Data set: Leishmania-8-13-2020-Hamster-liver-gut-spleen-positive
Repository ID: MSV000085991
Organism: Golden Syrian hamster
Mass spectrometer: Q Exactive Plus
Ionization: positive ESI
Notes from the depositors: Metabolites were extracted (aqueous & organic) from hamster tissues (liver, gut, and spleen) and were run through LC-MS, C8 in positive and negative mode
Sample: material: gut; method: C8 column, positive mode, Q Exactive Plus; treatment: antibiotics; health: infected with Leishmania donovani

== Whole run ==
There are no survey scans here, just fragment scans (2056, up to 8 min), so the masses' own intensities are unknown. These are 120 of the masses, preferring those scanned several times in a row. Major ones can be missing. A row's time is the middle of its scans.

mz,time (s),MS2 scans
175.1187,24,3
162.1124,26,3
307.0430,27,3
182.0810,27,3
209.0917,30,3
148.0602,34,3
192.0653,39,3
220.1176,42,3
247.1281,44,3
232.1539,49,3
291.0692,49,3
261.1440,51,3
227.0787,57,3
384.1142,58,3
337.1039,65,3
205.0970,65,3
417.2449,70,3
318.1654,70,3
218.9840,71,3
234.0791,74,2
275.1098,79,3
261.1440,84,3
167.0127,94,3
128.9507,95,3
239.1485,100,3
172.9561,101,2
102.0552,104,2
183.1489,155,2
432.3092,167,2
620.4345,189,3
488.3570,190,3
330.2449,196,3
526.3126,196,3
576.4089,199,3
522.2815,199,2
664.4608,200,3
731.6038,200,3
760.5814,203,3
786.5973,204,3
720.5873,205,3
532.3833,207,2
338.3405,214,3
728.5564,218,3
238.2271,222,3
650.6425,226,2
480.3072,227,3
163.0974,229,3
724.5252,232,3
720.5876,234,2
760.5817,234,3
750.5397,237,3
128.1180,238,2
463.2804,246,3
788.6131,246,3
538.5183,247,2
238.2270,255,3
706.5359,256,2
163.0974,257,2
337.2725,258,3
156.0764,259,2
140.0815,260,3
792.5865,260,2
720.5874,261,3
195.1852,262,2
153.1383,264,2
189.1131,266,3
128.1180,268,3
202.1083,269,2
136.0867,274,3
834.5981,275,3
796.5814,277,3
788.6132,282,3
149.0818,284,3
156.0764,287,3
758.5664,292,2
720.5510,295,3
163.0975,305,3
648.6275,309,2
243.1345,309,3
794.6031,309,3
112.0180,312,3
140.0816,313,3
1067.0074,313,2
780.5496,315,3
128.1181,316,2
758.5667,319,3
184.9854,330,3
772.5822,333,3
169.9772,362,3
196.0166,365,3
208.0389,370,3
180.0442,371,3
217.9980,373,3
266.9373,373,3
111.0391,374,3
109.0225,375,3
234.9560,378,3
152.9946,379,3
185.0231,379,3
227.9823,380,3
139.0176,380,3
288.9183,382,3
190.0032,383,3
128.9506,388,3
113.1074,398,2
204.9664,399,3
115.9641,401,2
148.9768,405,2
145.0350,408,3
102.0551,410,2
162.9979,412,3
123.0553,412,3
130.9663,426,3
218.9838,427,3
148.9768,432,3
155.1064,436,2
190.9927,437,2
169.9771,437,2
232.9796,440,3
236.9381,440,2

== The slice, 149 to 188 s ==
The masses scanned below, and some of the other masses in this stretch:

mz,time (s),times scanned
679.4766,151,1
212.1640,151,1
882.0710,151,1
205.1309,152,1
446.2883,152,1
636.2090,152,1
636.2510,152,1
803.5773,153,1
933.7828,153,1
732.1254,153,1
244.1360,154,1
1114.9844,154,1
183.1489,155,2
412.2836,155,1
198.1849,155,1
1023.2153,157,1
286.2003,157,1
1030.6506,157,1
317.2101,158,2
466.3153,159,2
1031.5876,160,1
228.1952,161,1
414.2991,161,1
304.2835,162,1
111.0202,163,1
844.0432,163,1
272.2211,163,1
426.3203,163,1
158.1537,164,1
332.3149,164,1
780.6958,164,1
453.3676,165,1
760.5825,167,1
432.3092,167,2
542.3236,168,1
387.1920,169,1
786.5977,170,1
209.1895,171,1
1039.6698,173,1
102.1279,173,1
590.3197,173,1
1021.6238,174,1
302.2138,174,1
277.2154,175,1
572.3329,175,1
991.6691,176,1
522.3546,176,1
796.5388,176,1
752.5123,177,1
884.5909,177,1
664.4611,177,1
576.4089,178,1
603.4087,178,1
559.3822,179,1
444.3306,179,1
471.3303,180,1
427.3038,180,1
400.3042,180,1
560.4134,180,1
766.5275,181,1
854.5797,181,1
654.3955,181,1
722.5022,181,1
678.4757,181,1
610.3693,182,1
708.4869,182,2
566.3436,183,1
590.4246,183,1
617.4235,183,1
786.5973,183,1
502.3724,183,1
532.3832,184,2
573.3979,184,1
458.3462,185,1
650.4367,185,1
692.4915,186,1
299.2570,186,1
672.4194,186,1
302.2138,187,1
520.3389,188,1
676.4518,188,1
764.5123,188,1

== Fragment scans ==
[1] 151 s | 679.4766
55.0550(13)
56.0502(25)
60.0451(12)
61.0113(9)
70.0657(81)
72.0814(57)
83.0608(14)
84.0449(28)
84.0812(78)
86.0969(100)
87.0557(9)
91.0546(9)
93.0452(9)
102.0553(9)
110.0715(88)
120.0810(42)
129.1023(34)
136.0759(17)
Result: Low-mass fragments fit 120.0810 C8H10N+, 110.0715 C5H8N3+, 102.0553 C4H8NO2+, 93.0452 C5H5N2+, 91.0546 C7H7+, 87.0557 C3H7N2O+, 86.0969 C5H12N+, 84.0812 C5H10N+, 84.0449 C4H6NO+, 83.0608 C4H7N2+, 72.0814 C4H10N+, 70.0657 C4H8N+, 60.0451 C2H6NO+, 56.0502 C3H6N+, 55.0550 C4H7+. Often a marker: 120.0810 (phenylalanine immonium), 110.0715 (histidine immonium), 86.0969 (leucine or isoleucine immonium); isomers are possible.

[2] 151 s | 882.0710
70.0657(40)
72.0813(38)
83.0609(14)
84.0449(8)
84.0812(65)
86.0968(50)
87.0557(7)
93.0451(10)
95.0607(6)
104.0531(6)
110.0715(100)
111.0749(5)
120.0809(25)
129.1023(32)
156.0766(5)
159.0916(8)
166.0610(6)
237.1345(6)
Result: Low-mass fragments fit 159.0916 C10H11N2+, 156.0766 C6H10N3O2+, 120.0809 C8H10N+, 110.0715 C5H8N3+, 95.0607 C5H7N2+, 93.0451 C5H5N2+, 87.0557 C3H7N2O+, 86.0968 C5H12N+, 84.0812 C5H10N+, 84.0449 C4H6NO+, 83.0609 C4H7N2+, 72.0813 C4H10N+, 70.0657 C4H8N+. Often a marker: 120.0809 (phenylalanine immonium), 110.0715 (histidine immonium), 86.0968 (leucine or isoleucine immonium); isomers are possible.

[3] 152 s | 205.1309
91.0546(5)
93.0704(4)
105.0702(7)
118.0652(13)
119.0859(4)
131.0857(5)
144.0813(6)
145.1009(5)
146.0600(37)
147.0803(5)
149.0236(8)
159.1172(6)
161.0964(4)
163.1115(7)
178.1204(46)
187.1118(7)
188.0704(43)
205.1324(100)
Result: Ion formula probably C10H18N2NaO+. This scan alone may not settle the call.

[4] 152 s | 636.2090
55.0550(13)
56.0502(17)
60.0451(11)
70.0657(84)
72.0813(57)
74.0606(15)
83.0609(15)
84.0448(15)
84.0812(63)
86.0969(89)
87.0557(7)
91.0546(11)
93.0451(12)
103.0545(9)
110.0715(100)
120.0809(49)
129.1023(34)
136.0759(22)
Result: Low-mass fragments fit 120.0809 C8H10N+, 110.0715 C5H8N3+, 103.0545 C8H7+, 93.0451 C5H5N2+, 91.0546 C7H7+, 87.0557 C3H7N2O+, 86.0969 C5H12N+, 84.0812 C5H10N+, 84.0448 C4H6NO+, 83.0609 C4H7N2+, 74.0606 C3H8NO+, 72.0813 C4H10N+, 70.0657 C4H8N+, 60.0451 C2H6NO+, 56.0502 C3H6N+, 55.0550 C4H7+. Often a marker: 120.0809 (phenylalanine immonium), 110.0715 (histidine immonium), 86.0969 (leucine or isoleucine immonium); isomers are possible.

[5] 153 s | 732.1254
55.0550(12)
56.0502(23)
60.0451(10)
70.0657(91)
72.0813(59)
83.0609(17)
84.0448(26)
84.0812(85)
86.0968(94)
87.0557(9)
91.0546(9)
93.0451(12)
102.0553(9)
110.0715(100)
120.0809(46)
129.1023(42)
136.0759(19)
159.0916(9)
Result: Low-mass fragments fit 159.0916 C10H11N2+, 120.0809 C8H10N+, 110.0715 C5H8N3+, 102.0553 C4H8NO2+, 93.0451 C5H5N2+, 91.0546 C7H7+, 87.0557 C3H7N2O+, 86.0968 C5H12N+, 84.0812 C5H10N+, 84.0448 C4H6NO+, 83.0609 C4H7N2+, 72.0813 C4H10N+, 70.0657 C4H8N+, 60.0451 C2H6NO+, 56.0502 C3H6N+, 55.0550 C4H7+. Often a marker: 120.0809 (phenylalanine immonium), 110.0715 (histidine immonium), 86.0968 (leucine or isoleucine immonium); isomers are possible.

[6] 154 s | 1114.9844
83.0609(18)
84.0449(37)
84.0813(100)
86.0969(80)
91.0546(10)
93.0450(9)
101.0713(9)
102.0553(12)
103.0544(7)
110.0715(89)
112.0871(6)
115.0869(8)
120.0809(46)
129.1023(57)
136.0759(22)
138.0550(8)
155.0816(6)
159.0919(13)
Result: Low-mass fragments fit 159.0919 C10H11N2+, 120.0809 C8H10N+, 115.0869 C5H11N2O+, 112.0871 C5H10N3+, 110.0715 C5H8N3+, 103.0544 C8H7+, 102.0553 C4H8NO2+, 101.0713 C4H9N2O+, 93.0450 C5H5N2+, 91.0546 C7H7+, 86.0969 C5H12N+, 84.0813 C5H10N+, 84.0449 C4H6NO+, 83.0609 C4H7N2+. Often a marker: 120.0809 (phenylalanine immonium), 110.0715 (histidine immonium), 86.0969 (leucine or isoleucine immonium); isomers are possible.

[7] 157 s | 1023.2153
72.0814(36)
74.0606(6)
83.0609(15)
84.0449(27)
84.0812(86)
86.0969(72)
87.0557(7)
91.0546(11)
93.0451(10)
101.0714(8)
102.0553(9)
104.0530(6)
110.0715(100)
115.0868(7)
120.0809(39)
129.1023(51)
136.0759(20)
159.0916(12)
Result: Low-mass fragments fit 159.0916 C10H11N2+, 120.0809 C8H10N+, 115.0868 C5H11N2O+, 110.0715 C5H8N3+, 102.0553 C4H8NO2+, 101.0714 C4H9N2O+, 93.0451 C5H5N2+, 91.0546 C7H7+, 87.0557 C3H7N2O+, 86.0969 C5H12N+, 84.0812 C5H10N+, 84.0449 C4H6NO+, 83.0609 C4H7N2+, 74.0606 C3H8NO+, 72.0814 C4H10N+. Often a marker: 120.0809 (phenylalanine immonium), 110.0715 (histidine immonium), 86.0969 (leucine or isoleucine immonium); isomers are possible.

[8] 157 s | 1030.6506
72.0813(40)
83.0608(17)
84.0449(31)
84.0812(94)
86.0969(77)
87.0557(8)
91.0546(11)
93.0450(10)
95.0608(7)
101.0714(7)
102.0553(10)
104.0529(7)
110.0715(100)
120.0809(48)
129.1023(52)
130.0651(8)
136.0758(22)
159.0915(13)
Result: Low-mass fragments fit 159.0915 C10H11N2+, 130.0651 C9H8N+, 120.0809 C8H10N+, 110.0715 C5H8N3+, 102.0553 C4H8NO2+, 101.0714 C4H9N2O+, 95.0608 C5H7N2+, 93.0450 C5H5N2+, 91.0546 C7H7+, 87.0557 C3H7N2O+, 86.0969 C5H12N+, 84.0812 C5H10N+, 84.0449 C4H6NO+, 83.0608 C4H7N2+, 72.0813 C4H10N+. Often a marker: 120.0809 (phenylalanine immonium), 110.0715 (histidine immonium), 86.0969 (leucine or isoleucine immonium); isomers are possible.

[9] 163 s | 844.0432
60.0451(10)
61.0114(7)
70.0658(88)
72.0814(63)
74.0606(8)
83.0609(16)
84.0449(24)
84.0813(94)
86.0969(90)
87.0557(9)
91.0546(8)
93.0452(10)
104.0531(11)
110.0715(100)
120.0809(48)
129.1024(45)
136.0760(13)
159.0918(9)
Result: Low-mass fragments fit 159.0918 C10H11N2+, 120.0809 C8H10N+, 110.0715 C5H8N3+, 93.0452 C5H5N2+, 91.0546 C7H7+, 87.0557 C3H7N2O+, 86.0969 C5H12N+, 84.0813 C5H10N+, 84.0449 C4H6NO+, 83.0609 C4H7N2+, 74.0606 C3H8NO+, 72.0814 C4H10N+, 70.0658 C4H8N+, 60.0451 C2H6NO+. Often a marker: 120.0809 (phenylalanine immonium), 110.0715 (histidine immonium), 84.0813 (lysine or pipecolate immonium); isomers are possible.

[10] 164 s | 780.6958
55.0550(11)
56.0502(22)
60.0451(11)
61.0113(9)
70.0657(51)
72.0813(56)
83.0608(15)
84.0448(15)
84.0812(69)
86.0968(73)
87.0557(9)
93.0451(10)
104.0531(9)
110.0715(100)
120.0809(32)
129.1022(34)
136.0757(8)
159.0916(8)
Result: Low-mass fragments fit 159.0916 C10H11N2+, 120.0809 C8H10N+, 110.0715 C5H8N3+, 93.0451 C5H5N2+, 87.0557 C3H7N2O+, 86.0968 C5H12N+, 84.0812 C5H10N+, 84.0448 C4H6NO+, 83.0608 C4H7N2+, 72.0813 C4H10N+, 70.0657 C4H8N+, 60.0451 C2H6NO+, 56.0502 C3H6N+, 55.0550 C4H7+. Often a marker: 120.0809 (phenylalanine immonium), 110.0715 (histidine immonium), 86.0968 (leucine or isoleucine immonium); isomers are possible.

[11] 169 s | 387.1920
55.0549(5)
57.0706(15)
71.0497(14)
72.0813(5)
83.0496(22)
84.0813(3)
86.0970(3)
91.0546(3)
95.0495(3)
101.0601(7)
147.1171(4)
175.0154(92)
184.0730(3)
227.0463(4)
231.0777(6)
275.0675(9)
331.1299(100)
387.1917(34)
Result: Ion formula probably C21H27N2O5+. Estimated probability 0.75.
Annotated peaks:
  55.0549 C4H7+
  57.0706 C4H9+
  71.0497 C4H7O+
  72.0813 C4H10N+
  83.0496 C5H7O+
  101.0601 C5H9O2+
  227.0463 C12H7N2O3+ (loss of C9H20O2)
  231.0777 C12H11N2O3+ (loss of C9H16O2)
  275.0675 C13H11N2O5+ (loss of C8H16)
  331.1299 C17H19N2O5+ (loss of C4H8)
  387.1917 precursor

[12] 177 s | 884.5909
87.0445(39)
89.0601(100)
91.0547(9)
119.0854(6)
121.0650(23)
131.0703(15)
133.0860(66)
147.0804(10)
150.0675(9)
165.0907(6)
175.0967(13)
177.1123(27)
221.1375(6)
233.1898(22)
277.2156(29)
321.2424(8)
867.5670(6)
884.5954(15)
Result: Tentatively CC(C)(C)CC(C)(C)c1ccc(OCCOCCOCCOCCOCCOCCOCCOCCOCCOCCOCCOCCOCCOCCOCCO)cc1 (C44H82O16, [M+NH4]+). Estimated probability 0.56.
Candidates for C44H82O16 [M+NH4]+, with the chance of each:
  CC(C)(C)CC(C)(C)c1ccc(OCCOCCOCCOCCOCCOCCOCCOCCOCCOCCOCCOCCOCCOCCOCCO)cc1 0.56
  not listed 0.44
Annotated peaks:
  87.0445 C4H7O2+
  89.0601 C4H9O2+
  91.0547 C7H7+
  119.0854 C9H11+
  121.0650 C8H9O+
  131.0703 C6H11O3+
  133.0860 C6H13O3+
  147.0804 C10H11O+
  165.0907 C10H13O2+
  175.0967 C8H15O4+
  177.1123 C8H17O4+
  233.1898 C16H25O+
  277.2156 C18H29O2+
  321.2424 C20H33O3+
  867.5670 C44H83O16+ (loss of NH3)
  884.5954 precursor

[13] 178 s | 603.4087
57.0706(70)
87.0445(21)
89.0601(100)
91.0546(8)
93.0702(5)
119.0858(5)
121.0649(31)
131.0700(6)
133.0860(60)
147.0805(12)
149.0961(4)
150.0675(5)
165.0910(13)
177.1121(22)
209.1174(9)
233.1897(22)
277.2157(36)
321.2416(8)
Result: Tentatively Igepal CA, CC(C)(C)CC(C)(C)c1ccc(OCCOCCOCCOCCOCCOCCOCCOCCOCCO)cc1 (C32H58O10, [M+H]+). Estimated probability 0.58.
Candidates for C32H58O10 [M+H]+, with the chance of each:
  Igepal CA, CC(C)(C)CC(C)(C)c1ccc(OCCOCCOCCOCCOCCOCCOCCOCCOCCO)cc1 0.58
  not listed 0.42
Annotated peaks:
  57.0706 C4H9+
  87.0445 C4H7O2+
  89.0601 C4H9O2+
  91.0546 C7H7+
  93.0702 C7H9+
  119.0858 C9H11+
  121.0649 C8H9O+
  131.0700 C6H11O3+
  133.0860 C6H13O3+
  147.0805 C10H11O+
  149.0961 C10H13O+
  165.0910 C10H13O2+
  177.1121 C8H17O4+
  209.1174 C12H17O3+
  233.1897 C16H25O+
  277.2157 C18H29O2+
  321.2416 C20H33O3+

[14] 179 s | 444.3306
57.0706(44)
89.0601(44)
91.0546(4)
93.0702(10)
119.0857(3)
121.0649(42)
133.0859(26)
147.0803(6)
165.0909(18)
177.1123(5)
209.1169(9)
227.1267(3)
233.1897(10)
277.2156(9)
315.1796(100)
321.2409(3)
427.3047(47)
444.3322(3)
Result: Likely CC(C)(C)CC(C)(C)c1ccc(OCCOCCOCCOCCOCCO)cc1 (C24H42O6, [M+NH4]+). Estimated probability 0.77.
Candidates for C24H42O6 [M+NH4]+, with the chance of each:
  CC(C)(C)CC(C)(C)c1ccc(OCCOCCOCCOCCOCCO)cc1 0.77
  not listed 0.23
Annotated peaks:
  57.0706 C4H9+
  93.0702 C7H9+
  121.0649 C8H9O+
  147.0803 C10H11O+
  165.0909 C10H13O2+
  209.1169 C12H17O3+
  233.1897 C16H25O+
  315.1796 C16H27O6+ (loss of C8H19N)
  427.3047 C24H43O6+ (loss of NH3)
  444.3322 precursor

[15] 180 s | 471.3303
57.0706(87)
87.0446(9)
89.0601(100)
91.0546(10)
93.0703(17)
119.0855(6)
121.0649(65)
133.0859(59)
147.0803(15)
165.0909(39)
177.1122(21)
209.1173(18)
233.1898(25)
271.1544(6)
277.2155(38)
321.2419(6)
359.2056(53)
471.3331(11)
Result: Likely CC(C)(C)CC(C)(C)c1ccc(OCCOCCOCCOCCOCCOCCO)cc1 (C26H46O7, [M+H]+). Estimated probability 0.76.
Candidates for C26H46O7 [M+H]+, with the chance of each:
  CC(C)(C)CC(C)(C)c1ccc(OCCOCCOCCOCCOCCOCCO)cc1 0.76
  not listed 0.24
Annotated peaks:
  57.0706 C4H9+
  87.0446 C4H7O2+
  91.0546 C7H7+
  93.0703 C7H9+
  119.0855 C9H11+
  121.0649 C8H9O+
  147.0803 C10H11O+
  165.0909 C10H13O2+
  209.1173 C12H17O3+
  233.1898 C16H25O+
  271.1544 C14H23O5+
  277.2155 C18H29O2+ (loss of C8H18O5)
  321.2419 C20H33O3+ (loss of C6H14O4)
  359.2056 C18H31O7+ (loss of C8H16)
  471.3331 precursor

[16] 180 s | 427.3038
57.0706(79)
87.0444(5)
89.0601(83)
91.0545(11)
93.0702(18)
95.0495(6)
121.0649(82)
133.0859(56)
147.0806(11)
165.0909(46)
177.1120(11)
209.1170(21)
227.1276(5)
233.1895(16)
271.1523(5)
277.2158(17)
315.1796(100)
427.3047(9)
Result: Appears at about the same time as scan 14, and the two masses fit one molecule, C24H42O6, as [M+NH4]+ there and [M+H]+ here. Tentatively CC(C)(C)CC(C)(C)c1ccc(OCCOCCOCCOCCOCCO)cc1 (C24H42O6, [M+H]+). Estimated probability 0.70.
Candidates for C24H42O6 [M+H]+, with the chance of each:
  CC(C)(C)CC(C)(C)c1ccc(OCCOCCOCCOCCOCCO)cc1 0.70
  not listed 0.30
Annotated peaks:
  57.0706 C4H9+
  87.0444 C4H7O2+
  91.0545 C7H7+
  93.0702 C7H9+
  95.0495 C6H7O+
  121.0649 C8H9O+
  147.0806 C10H11O+
  165.0909 C10H13O2+
  209.1170 C12H17O3+
  227.1276 C12H19O4+
  233.1895 C16H25O+ (loss of C8H18O5)
  277.2158 C18H29O2+ (loss of C6H14O4)
  315.1796 C16H27O6+ (loss of C8H16)
  427.3047 precursor

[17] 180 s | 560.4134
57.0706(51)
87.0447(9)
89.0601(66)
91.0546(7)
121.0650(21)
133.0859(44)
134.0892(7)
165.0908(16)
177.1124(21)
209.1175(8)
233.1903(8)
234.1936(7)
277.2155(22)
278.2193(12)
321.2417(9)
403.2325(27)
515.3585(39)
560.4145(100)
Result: Tentatively CCOCCOCCOCCOCCOCCOCCOCCOc1ccc(C(C)(C)CC(C)(C)C)cc1 (C30H54O8, [M+NH4]+). Estimated probability 0.53. Likely class: Benzene and substituted derivatives.
Candidates for C30H54O8 [M+NH4]+, with the chance of each:
  CCOCCOCCOCCOCCOCCOCCOCCOc1ccc(C(C)(C)CC(C)(C)C)cc1 0.53
  not listed 0.47
Annotated peaks:
  57.0706 C4H9+
  87.0447 C4H7O2+
  91.0546 C7H7+
  121.0650 C8H9O+
  165.0908 C10H13O2+
  209.1175 C12H17O3+
  233.1903 C16H25O+
  277.2155 C18H29O2+
  403.2325 C20H35O8+ (loss of C10H23N)
  515.3585 C28H51O8+ (loss of C2H7N)
  560.4145 precursor

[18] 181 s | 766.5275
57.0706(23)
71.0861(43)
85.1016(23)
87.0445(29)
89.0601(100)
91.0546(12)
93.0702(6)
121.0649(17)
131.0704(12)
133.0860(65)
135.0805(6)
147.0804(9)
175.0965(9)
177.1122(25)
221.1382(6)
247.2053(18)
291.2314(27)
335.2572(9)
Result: [M+NH4]+ of C39H72O13; a weak lead is CCCCCCCCCc1ccc(OCCOCCOCCOCCOCCOCCOCCOCCOCCOCCOCCOCCO)cc1 or something close to it. Estimated probability 0.52.
Candidates for C39H72O13 [M+NH4]+, with the chance of each:
  CCCCCCCCCc1ccc(OCCOCCOCCOCCOCCOCCOCCOCCOCCOCCOCCOCCO)cc1 0.33
  CCCCCCC(C)(C)c1ccc(OCCOCCOCCOCCOCCOCCOCCOCCOCCOCCOCCOCCO)cc1 0.04
  not listed 0.63
Annotated peaks:
  57.0706 C4H9+
  71.0861 C5H11+
  85.1016 C6H13+
  87.0445 C4H7O2+
  89.0601 C4H9O2+
  91.0546 C7H7+
  93.0702 C7H9+
  121.0649 C8H9O+
  131.0704 C6H11O3+
  133.0860 C6H13O3+
  135.0805 C9H11O+
  147.0804 C10H11O+
  175.0965 C8H15O4+
  177.1122 C8H17O4+
  221.1382 C10H21O5+
  247.2053 C17H27O+
  291.2314 C19H31O2+
  335.2572 C21H35O3+

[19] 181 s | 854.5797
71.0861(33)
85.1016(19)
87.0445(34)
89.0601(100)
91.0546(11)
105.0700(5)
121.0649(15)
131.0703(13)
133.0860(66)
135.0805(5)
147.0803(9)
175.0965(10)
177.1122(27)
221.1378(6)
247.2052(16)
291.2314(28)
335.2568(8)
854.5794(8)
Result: [M+NH4]+ of C43H80O15; a weak lead is CCCCCCCCCc1ccc(OCCOCCOCCOCCOCCOCCOCCOCCOCCOCCOCCOCCOCCOCCO)cc1 or something close to it. Estimated probability 0.52.
Candidates for C43H80O15 [M+NH4]+, with the chance of each:
  CCCCCCCCCc1ccc(OCCOCCOCCOCCOCCOCCOCCOCCOCCOCCOCCOCCOCCOCCO)cc1 0.33
  CCC(C)CCC(CC)c1ccc(OCCOCCOCCOCCOCCOCCOCCOCCOCCOCCOCCOCCOCCOCCO)cc1 0.06
  CCCCCCC(C)(C)c1ccc(OCCOCCOCCOCCOCCOCCOCCOCCOCCOCCOCCOCCOCCOCCO)cc1 0.04
  not listed 0.57
Annotated peaks:
  71.0861 C5H11+
  85.1016 C6H13+
  87.0445 C4H7O2+
  89.0601 C4H9O2+
  91.0546 C7H7+
  105.0700 C8H9+
  121.0649 C8H9O+
  131.0703 C6H11O3+
  133.0860 C6H13O3+
  135.0805 C9H11O+
  147.0803 C10H11O+
  175.0965 C8H15O4+
  177.1122 C8H17O4+
  221.1378 C10H21O5+
  247.2052 C17H27O+
  291.2314 C19H31O2+
  854.5794 precursor

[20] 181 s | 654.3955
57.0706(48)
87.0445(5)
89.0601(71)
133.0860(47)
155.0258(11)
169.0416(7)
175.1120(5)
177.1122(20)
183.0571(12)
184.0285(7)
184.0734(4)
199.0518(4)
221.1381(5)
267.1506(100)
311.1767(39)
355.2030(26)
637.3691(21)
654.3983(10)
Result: Ion formula probably C31H61NO11P+. This ion alone may not settle the call. Estimated probability 0.59.
Annotated peaks:
  57.0706 C4H9+
  87.0445 C4H7O2+
  89.0601 C4H9O2+
  133.0860 C6H13O3+
  175.1120 C12H15O+
  177.1122 C8H17O4+
  184.0734 C5H15NO4P+
  221.1381 C10H21O5+
  311.1767 C17H28O3P+
  355.2030 C19H32O4P+
  654.3983 precursor

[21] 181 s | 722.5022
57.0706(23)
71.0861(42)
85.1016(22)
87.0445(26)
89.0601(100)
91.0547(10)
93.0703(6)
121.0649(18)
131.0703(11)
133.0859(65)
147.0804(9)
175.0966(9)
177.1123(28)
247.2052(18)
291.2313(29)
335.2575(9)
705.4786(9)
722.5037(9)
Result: [M+NH4]+ of C37H68O12; a weak lead is CCCCCCCCCc1ccc(OCCOCCOCCOCCOCCOCCOCCOCCOCCOCCOCCO)cc1 or something close to it. Estimated probability 0.52.
Candidates for C37H68O12 [M+NH4]+, with the chance of each:
  CCCCCCCCCc1ccc(OCCOCCOCCOCCOCCOCCOCCOCCOCCOCCOCCO)cc1 0.37
  CCCCCCC(C)(C)c1ccc(OCCOCCOCCOCCOCCOCCOCCOCCOCCOCCOCCO)cc1 0.11
  CCC(C)CCC(CC)c1ccc(OCCOCCOCCOCCOCCOCCOCCOCCOCCOCCOCCO)cc1 0.06
  not listed 0.46
Annotated peaks:
  57.0706 C4H9+
  71.0861 C5H11+
  85.1016 C6H13+
  87.0445 C4H7O2+
  89.0601 C4H9O2+
  91.0547 C7H7+
  93.0703 C7H9+
  121.0649 C8H9O+
  131.0703 C6H11O3+
  133.0859 C6H13O3+
  147.0804 C10H11O+
  175.0966 C8H15O4+
  177.1123 C8H17O4+
  247.2052 C17H27O+
  291.2313 C19H31O2+
  335.2575 C21H35O3+
  705.4786 C37H69O12+ (loss of NH3)
  722.5037 precursor

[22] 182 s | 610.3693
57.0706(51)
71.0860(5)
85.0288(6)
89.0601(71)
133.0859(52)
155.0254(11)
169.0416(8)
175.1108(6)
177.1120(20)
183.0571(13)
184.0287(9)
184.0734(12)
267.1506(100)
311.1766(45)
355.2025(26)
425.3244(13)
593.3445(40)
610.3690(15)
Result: Likely formula C29H56NO10P ([M+H]+, ion C29H57NO10P+). This scan alone may not settle the call. Estimated probability 0.71.
Annotated peaks:
  57.0706 C4H9+
  71.0860 C5H11+
  85.0288 C4H5O2+
  89.0601 C4H9O2+
  133.0859 C6H13O3+
  177.1120 C8H17O4+
  184.0734 C5H15NO4P+
  311.1766 C17H28O3P+
  593.3445 C29H54O10P+ (loss of NH3)
  610.3690 precursor

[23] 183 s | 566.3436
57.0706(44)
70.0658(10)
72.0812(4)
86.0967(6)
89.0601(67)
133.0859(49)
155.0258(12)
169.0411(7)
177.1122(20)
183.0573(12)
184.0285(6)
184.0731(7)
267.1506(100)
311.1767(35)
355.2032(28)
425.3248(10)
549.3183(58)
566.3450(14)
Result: The ion is C27H53NO9P+. Estimated probability 0.92. Likely class: Glycerophospholipids. This scan alone may not settle the call.
Annotated peaks:
  57.0706 C4H9+
  70.0658 C4H8N+
  86.0967 C5H12N+
  89.0601 C4H9O2+
  133.0859 C6H13O3+
  177.1122 C8H17O4+
  184.0731 C5H15NO4P+
  311.1767 C17H28O3P+
  549.3183 C27H50O9P+ (loss of NH3)
  566.3450 precursor

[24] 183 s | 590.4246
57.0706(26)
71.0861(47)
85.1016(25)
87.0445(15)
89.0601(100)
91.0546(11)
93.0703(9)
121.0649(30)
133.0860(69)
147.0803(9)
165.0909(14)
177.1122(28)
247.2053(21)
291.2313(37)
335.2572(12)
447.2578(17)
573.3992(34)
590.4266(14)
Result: [M+NH4]+ of C31H56O9; a weak lead is CCCCCCCCCc1ccc(OCCOCCOCCOCCOCCOCCOCCOCCO)cc1 or something close to it. Estimated probability 0.52. Likely class: Phenol ethers.
Candidates for C31H56O9 [M+NH4]+, with the chance of each:
  CCCCCCCCCc1ccc(OCCOCCOCCOCCOCCOCCOCCOCCO)cc1 0.30
  CCCCCCC(C)(C)c1ccc(OCCOCCOCCOCCOCCOCCOCCOCCO)cc1 0.20
  not listed 0.50
Annotated peaks:
  57.0706 C4H9+
  71.0861 C5H11+
  85.1016 C6H13+
  87.0445 C4H7O2+
  91.0546 C7H7+
  93.0703 C7H9+
  121.0649 C8H9O+
  147.0803 C10H11O+
  165.0909 C10H13O2+
  247.2053 C17H27O+
  291.2313 C19H31O2+
  447.2578 C22H39O9+ (loss of C9H21N)
  573.3992 C31H57O9+ (loss of NH3)
  590.4266 precursor

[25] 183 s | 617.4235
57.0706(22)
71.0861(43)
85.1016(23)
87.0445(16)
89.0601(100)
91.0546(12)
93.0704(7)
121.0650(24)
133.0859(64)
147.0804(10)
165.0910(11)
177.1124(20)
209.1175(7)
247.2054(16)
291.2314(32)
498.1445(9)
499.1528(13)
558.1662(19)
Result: Likely Nonoxynol-9, CCCCCCCCCc1ccc(OCCOCCOCCOCCOCCOCCOCCOCCOCCO)cc1 (C33H60O10, [M+H]+). Estimated probability 0.73. Likely class: Phenol ethers.
Candidates for C33H60O10 [M+H]+, with the chance of each:
  Nonoxynol-9, CCCCCCCCCc1ccc(OCCOCCOCCOCCOCCOCCOCCOCCOCCO)cc1 0.73
  CCC(C)CC(C)(CC)c1ccc(OCCOCCOCCOCCOCCOCCOCCOCCOCCO)cc1 0.04
  not listed 0.23
Annotated peaks:
  57.0706 C4H9+
  71.0861 C5H11+
  85.1016 C6H13+
  87.0445 C4H7O2+
  89.0601 C4H9O2+
  91.0546 C7H7+ benzyl/tropylium
  93.0704 C7H9+
  121.0650 C8H9O+
  133.0859 C6H13O3+
  147.0804 C10H11O+
  165.0910 C10H13O2+
  177.1124 C8H17O4+
  209.1175 C12H17O3+
  247.2054 C17H27O+
  291.2314 C19H31O2+

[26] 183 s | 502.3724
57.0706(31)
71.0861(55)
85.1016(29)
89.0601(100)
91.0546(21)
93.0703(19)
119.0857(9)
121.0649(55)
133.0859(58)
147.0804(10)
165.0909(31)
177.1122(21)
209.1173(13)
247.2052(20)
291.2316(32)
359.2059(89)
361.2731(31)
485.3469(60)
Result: Likely formula C27H48O7 ([M+NH4]+, ion C27H52NO7+). Estimated probability 0.96.
Candidates for C27H48O7 [M+NH4]+, with the chance of each:
  CCCCCCC(C)(C)c1ccc(OCCOCCOCCOCCOCCOCCO)cc1 0.21
  CCCCCCCCCc1ccc(OCCOCCOCCOCCOCCOCCO)cc1 0.14
  not listed 0.65
Annotated peaks:
  57.0706 C4H9+
  71.0861 C5H11+
  85.1016 C6H13+
  91.0546 C7H7+
  93.0703 C7H9+
  119.0857 C9H11+
  121.0649 C8H9O+
  147.0804 C10H11O+
  165.0909 C10H13O2+
  209.1173 C12H17O3+
  247.2052 C17H27O+
  359.2059 C18H31O7+ (loss of C9H21N)
  485.3469 C27H49O7+ (loss of NH3)

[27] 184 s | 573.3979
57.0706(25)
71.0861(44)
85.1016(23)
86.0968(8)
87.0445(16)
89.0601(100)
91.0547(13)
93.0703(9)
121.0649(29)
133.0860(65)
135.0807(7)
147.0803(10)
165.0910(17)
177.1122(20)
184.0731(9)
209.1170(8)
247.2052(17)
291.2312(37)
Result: Elutes with scan 24, and together they fit one molecule, C31H56O9, as [M+NH4]+ there and [M+H]+ here. [M+H]+ of C31H56O9; a weak lead is CCCCCCCCCc1ccc(OCCOCCOCCOCCOCCOCCOCCOCCO)cc1 or something close to it. Estimated probability 0.52. Likely class: Phenol ethers.
Candidates for C31H56O9 [M+H]+, with the chance of each:
  CCCCCCCCCc1ccc(OCCOCCOCCOCCOCCOCCOCCOCCO)cc1 0.25
  CCCCCCC(C)(C)c1ccc(OCCOCCOCCOCCOCCOCCOCCOCCO)cc1 0.06
  CCC(C)CCC(CC)c1ccc(OCCOCCOCCOCCOCCOCCOCCOCCO)cc1 0.03
  not listed 0.66
Annotated peaks:
  57.0706 C4H9+
  71.0861 C5H11+
  85.1016 C6H13+
  87.0445 C4H7O2+
  91.0547 C7H7+
  93.0703 C7H9+
  121.0649 C8H9O+
  135.0807 C9H11O+
  147.0803 C10H11O+
  165.0910 C10H13O2+
  209.1170 C12H17O3+
  247.2052 C17H27O+
  291.2312 C19H31O2+

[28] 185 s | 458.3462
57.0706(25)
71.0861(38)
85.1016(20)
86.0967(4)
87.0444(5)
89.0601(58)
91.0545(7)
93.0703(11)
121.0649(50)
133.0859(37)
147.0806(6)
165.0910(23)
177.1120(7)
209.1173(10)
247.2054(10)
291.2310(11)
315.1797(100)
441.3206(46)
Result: Likely formula C25H44O6 ([M+NH4]+, ion C25H48NO6+). Estimated probability 0.98. Likely class: Benzene and substituted derivatives.
Candidates for C25H44O6 [M+NH4]+, with the chance of each:
  CCCCCCC(C)(C)c1ccc(OCCOCCOCCOCCOCCO)cc1 0.28
  CCCCCCCCCc1ccc(OCCOCCOCCOCCOCCO)cc1 0.14
  not listed 0.58
Annotated peaks:
  57.0706 C4H9+
  71.0861 C5H11+
  85.1016 C6H13+
  87.0444 C4H7O2+
  91.0545 C7H7+
  93.0703 C7H9+
  121.0649 C8H9O+
  147.0806 C10H11O+
  165.0910 C10H13O2+
  209.1173 C12H17O3+
  247.2054 C17H27O+
  315.1797 C16H27O6+ (loss of C9H21N)
  441.3206 C25H45O6+ (loss of NH3)

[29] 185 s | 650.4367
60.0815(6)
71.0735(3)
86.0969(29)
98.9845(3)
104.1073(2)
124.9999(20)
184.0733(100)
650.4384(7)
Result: Probably PC 25:1;O, C33H65NO9P, as [M]+. Estimated probability 0.70.
Annotated peaks:
  60.0815 C3H10N+
  86.0969 C5H12N+
  124.9999 C2H6O4P+
  184.0733 C5H15NO4P+
  650.4384 precursor

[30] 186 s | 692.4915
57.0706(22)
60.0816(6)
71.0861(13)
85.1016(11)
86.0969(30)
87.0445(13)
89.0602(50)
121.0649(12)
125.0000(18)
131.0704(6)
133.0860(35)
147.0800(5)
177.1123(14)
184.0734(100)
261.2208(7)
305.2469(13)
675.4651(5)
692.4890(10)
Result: Low-mass fragments fit 89.0602 C4H9O2+, 87.0445 C4H7O2+, 86.0969 C5H12N+, 85.1016 C6H13+, 71.0861 C5H11+, 60.0816 C3H10N+, 57.0706 C4H9+. Often a marker: 89.0602 (polyethylene glycol unit); isomers are possible.

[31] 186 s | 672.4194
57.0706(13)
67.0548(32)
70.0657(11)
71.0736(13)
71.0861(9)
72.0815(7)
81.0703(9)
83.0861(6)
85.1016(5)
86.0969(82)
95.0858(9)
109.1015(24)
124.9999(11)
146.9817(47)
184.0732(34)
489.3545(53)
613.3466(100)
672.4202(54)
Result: A weak lead: PC 25:1;O, C33H64NO9P, [M+Na]+. Estimated probability 0.50.
Annotated peaks:
  57.0706 C4H9+
  67.0548 C5H7+
  70.0657 C4H8N+
  71.0861 C5H11+
  72.0815 C4H10N+
  81.0703 C6H9+
  83.0861 C6H11+
  85.1016 C6H13+
  86.0969 C5H12N+
  95.0858 C7H11+
  109.1015 C8H13+
  146.9817 C2H5NaO4P+
  489.3545 C28H50NaO5+ (loss of C5H14NO4P)
  613.3466 C30H55NaO9P+ (loss of C3H9N)
  672.4202 precursor

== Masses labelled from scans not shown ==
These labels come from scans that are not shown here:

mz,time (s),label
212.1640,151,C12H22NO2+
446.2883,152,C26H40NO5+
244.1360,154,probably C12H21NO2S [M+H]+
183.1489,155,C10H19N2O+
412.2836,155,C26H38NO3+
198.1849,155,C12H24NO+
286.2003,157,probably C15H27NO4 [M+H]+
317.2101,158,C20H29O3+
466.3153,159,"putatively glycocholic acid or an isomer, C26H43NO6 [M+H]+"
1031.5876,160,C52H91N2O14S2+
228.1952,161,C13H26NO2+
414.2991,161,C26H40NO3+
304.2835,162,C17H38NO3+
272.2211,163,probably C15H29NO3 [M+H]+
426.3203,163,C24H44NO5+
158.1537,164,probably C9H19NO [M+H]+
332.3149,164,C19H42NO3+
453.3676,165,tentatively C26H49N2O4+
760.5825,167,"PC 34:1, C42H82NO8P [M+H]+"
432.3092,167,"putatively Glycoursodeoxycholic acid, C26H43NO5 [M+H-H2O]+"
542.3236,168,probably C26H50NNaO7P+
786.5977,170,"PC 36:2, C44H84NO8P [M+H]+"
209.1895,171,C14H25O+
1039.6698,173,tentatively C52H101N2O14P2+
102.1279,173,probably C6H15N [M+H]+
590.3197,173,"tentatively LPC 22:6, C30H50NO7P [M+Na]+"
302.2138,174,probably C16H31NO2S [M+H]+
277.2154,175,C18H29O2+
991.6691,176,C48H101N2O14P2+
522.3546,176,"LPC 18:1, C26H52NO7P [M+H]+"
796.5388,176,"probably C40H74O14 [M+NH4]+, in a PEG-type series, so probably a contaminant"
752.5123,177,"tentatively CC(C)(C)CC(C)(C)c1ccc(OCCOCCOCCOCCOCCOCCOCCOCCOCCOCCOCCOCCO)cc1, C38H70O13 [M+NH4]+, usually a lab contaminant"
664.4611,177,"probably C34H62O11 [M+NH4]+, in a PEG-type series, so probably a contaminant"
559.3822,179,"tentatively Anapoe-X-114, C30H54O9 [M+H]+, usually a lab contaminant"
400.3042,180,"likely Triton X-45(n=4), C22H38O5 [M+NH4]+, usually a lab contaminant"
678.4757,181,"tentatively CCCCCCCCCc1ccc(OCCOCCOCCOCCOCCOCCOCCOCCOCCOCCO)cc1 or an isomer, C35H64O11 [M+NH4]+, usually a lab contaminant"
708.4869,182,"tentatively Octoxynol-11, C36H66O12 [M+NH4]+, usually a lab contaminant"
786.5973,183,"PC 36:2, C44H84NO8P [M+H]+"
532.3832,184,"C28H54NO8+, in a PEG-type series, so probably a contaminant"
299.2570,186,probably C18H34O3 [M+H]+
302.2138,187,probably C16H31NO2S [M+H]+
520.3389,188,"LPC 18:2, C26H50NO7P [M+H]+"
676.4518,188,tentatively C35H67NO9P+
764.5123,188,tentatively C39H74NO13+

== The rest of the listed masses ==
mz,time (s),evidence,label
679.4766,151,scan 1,no label
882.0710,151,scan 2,no label
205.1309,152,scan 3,tentatively C10H18N2NaO+
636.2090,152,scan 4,no label
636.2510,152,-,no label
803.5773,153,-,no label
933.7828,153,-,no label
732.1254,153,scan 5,no label
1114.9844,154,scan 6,no label
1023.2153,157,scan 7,no label
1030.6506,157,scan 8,no label
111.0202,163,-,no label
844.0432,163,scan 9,no label
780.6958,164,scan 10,no label
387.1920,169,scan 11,tentatively C21H27N2O5+
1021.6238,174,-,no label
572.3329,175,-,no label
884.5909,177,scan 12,"tentatively CC(C)(C)CC(C)(C)c1ccc(OCCOCCOCCOCCOCCOCCOCCOCCOCCOCCOCCOCCOCCOCCOCCO)cc1, C44H82O16 [M+NH4]+, usually a lab contaminant"
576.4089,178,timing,"probably [M+NH4]+ of the molecule that gives 559.3822 (tentatively Anapoe-X-114), usually a lab contaminant"
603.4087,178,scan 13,"tentatively Igepal CA, C32H58O10 [M+H]+, usually a lab contaminant"
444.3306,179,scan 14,"likely CC(C)(C)CC(C)(C)c1ccc(OCCOCCOCCOCCOCCO)cc1, C24H42O6 [M+NH4]+, usually a lab contaminant"
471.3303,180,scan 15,"likely CC(C)(C)CC(C)(C)c1ccc(OCCOCCOCCOCCOCCOCCO)cc1, C26H46O7 [M+H]+, usually a lab contaminant"
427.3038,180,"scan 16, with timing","probably [M+H]+ of the molecule that gives 444.3306 (likely CC(C)(C)CC(C)(C)c1ccc(OCCOCCOCCOCCOCCO)cc1), usually a lab contaminant"
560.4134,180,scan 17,"tentatively CCOCCOCCOCCOCCOCCOCCOCCOc1ccc(C(C)(C)CC(C)(C)C)cc1, C30H54O8 [M+NH4]+, usually a lab contaminant"
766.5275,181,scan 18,"tentatively CCCCCCCCCc1ccc(OCCOCCOCCOCCOCCOCCOCCOCCOCCOCCOCCOCCO)cc1 or an isomer, C39H72O13 [M+NH4]+, usually a lab contaminant"
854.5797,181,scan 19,"tentatively CCCCCCCCCc1ccc(OCCOCCOCCOCCOCCOCCOCCOCCOCCOCCOCCOCCOCCOCCO)cc1 or an isomer, C43H80O15 [M+NH4]+, usually a lab contaminant"
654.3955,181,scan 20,tentatively C31H61NO11P+
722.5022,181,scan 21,"tentatively CCCCCCCCCc1ccc(OCCOCCOCCOCCOCCOCCOCCOCCOCCOCCOCCO)cc1 or an isomer, C37H68O12 [M+NH4]+, usually a lab contaminant"
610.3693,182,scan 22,probably C29H56NO10P [M+H]+
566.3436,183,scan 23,probably C27H53NO9P+
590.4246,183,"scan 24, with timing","probably [M+NH4]+ of the molecule that gives 573.3979 (tentatively CCCCCCCCCc1ccc(OCCOCCOCCOCCOCCOCCOCCOCCO)cc1 or an isomer), usually a lab contaminant"
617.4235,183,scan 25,"likely Nonoxynol-9, C33H60O10 [M+H]+, usually a lab contaminant"
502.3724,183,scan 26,"probably C27H48O7 [M+NH4]+, in a PEG-type series, so probably a contaminant"
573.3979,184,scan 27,"tentatively CCCCCCCCCc1ccc(OCCOCCOCCOCCOCCOCCOCCOCCO)cc1 or an isomer, C31H56O9 [M+H]+, usually a lab contaminant"
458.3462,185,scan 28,"probably C25H44O6 [M+NH4]+, in a PEG-type series, so probably a contaminant"
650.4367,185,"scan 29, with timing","likely PC 25:1;O, C33H65NO9P [M]+, though it may just be [M+H]+ of the molecule that gives 672.4194 (tentatively PC 25:1;O)"
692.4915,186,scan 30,no label
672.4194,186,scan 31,"tentatively PC 25:1;O, C33H64NO9P [M+Na]+"

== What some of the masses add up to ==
- At 179 s, 2 masses probably come from one molecule, tentatively Anapoe-X-114 (C30H54O9), usually a lab contaminant: 559.3822 [M+H]+ and 576.4089 [M+NH4]+.
- At 179 s, 2 masses probably come from one molecule, likely CC(C)(C)CC(C)(C)c1ccc(OCCOCCOCCOCCOCCO)cc1 (C24H42O6), usually a lab contaminant: 444.3306 [M+NH4]+ and 427.3038 [M+H]+.
- At 184 s, 2 masses probably come from one molecule, tentatively CCCCCCCCCc1ccc(OCCOCCOCCOCCOCCOCCOCCOCCO)cc1 or an isomer (C31H56O9), usually a lab contaminant: 573.3979 [M+H]+ and 590.4246 [M+NH4]+.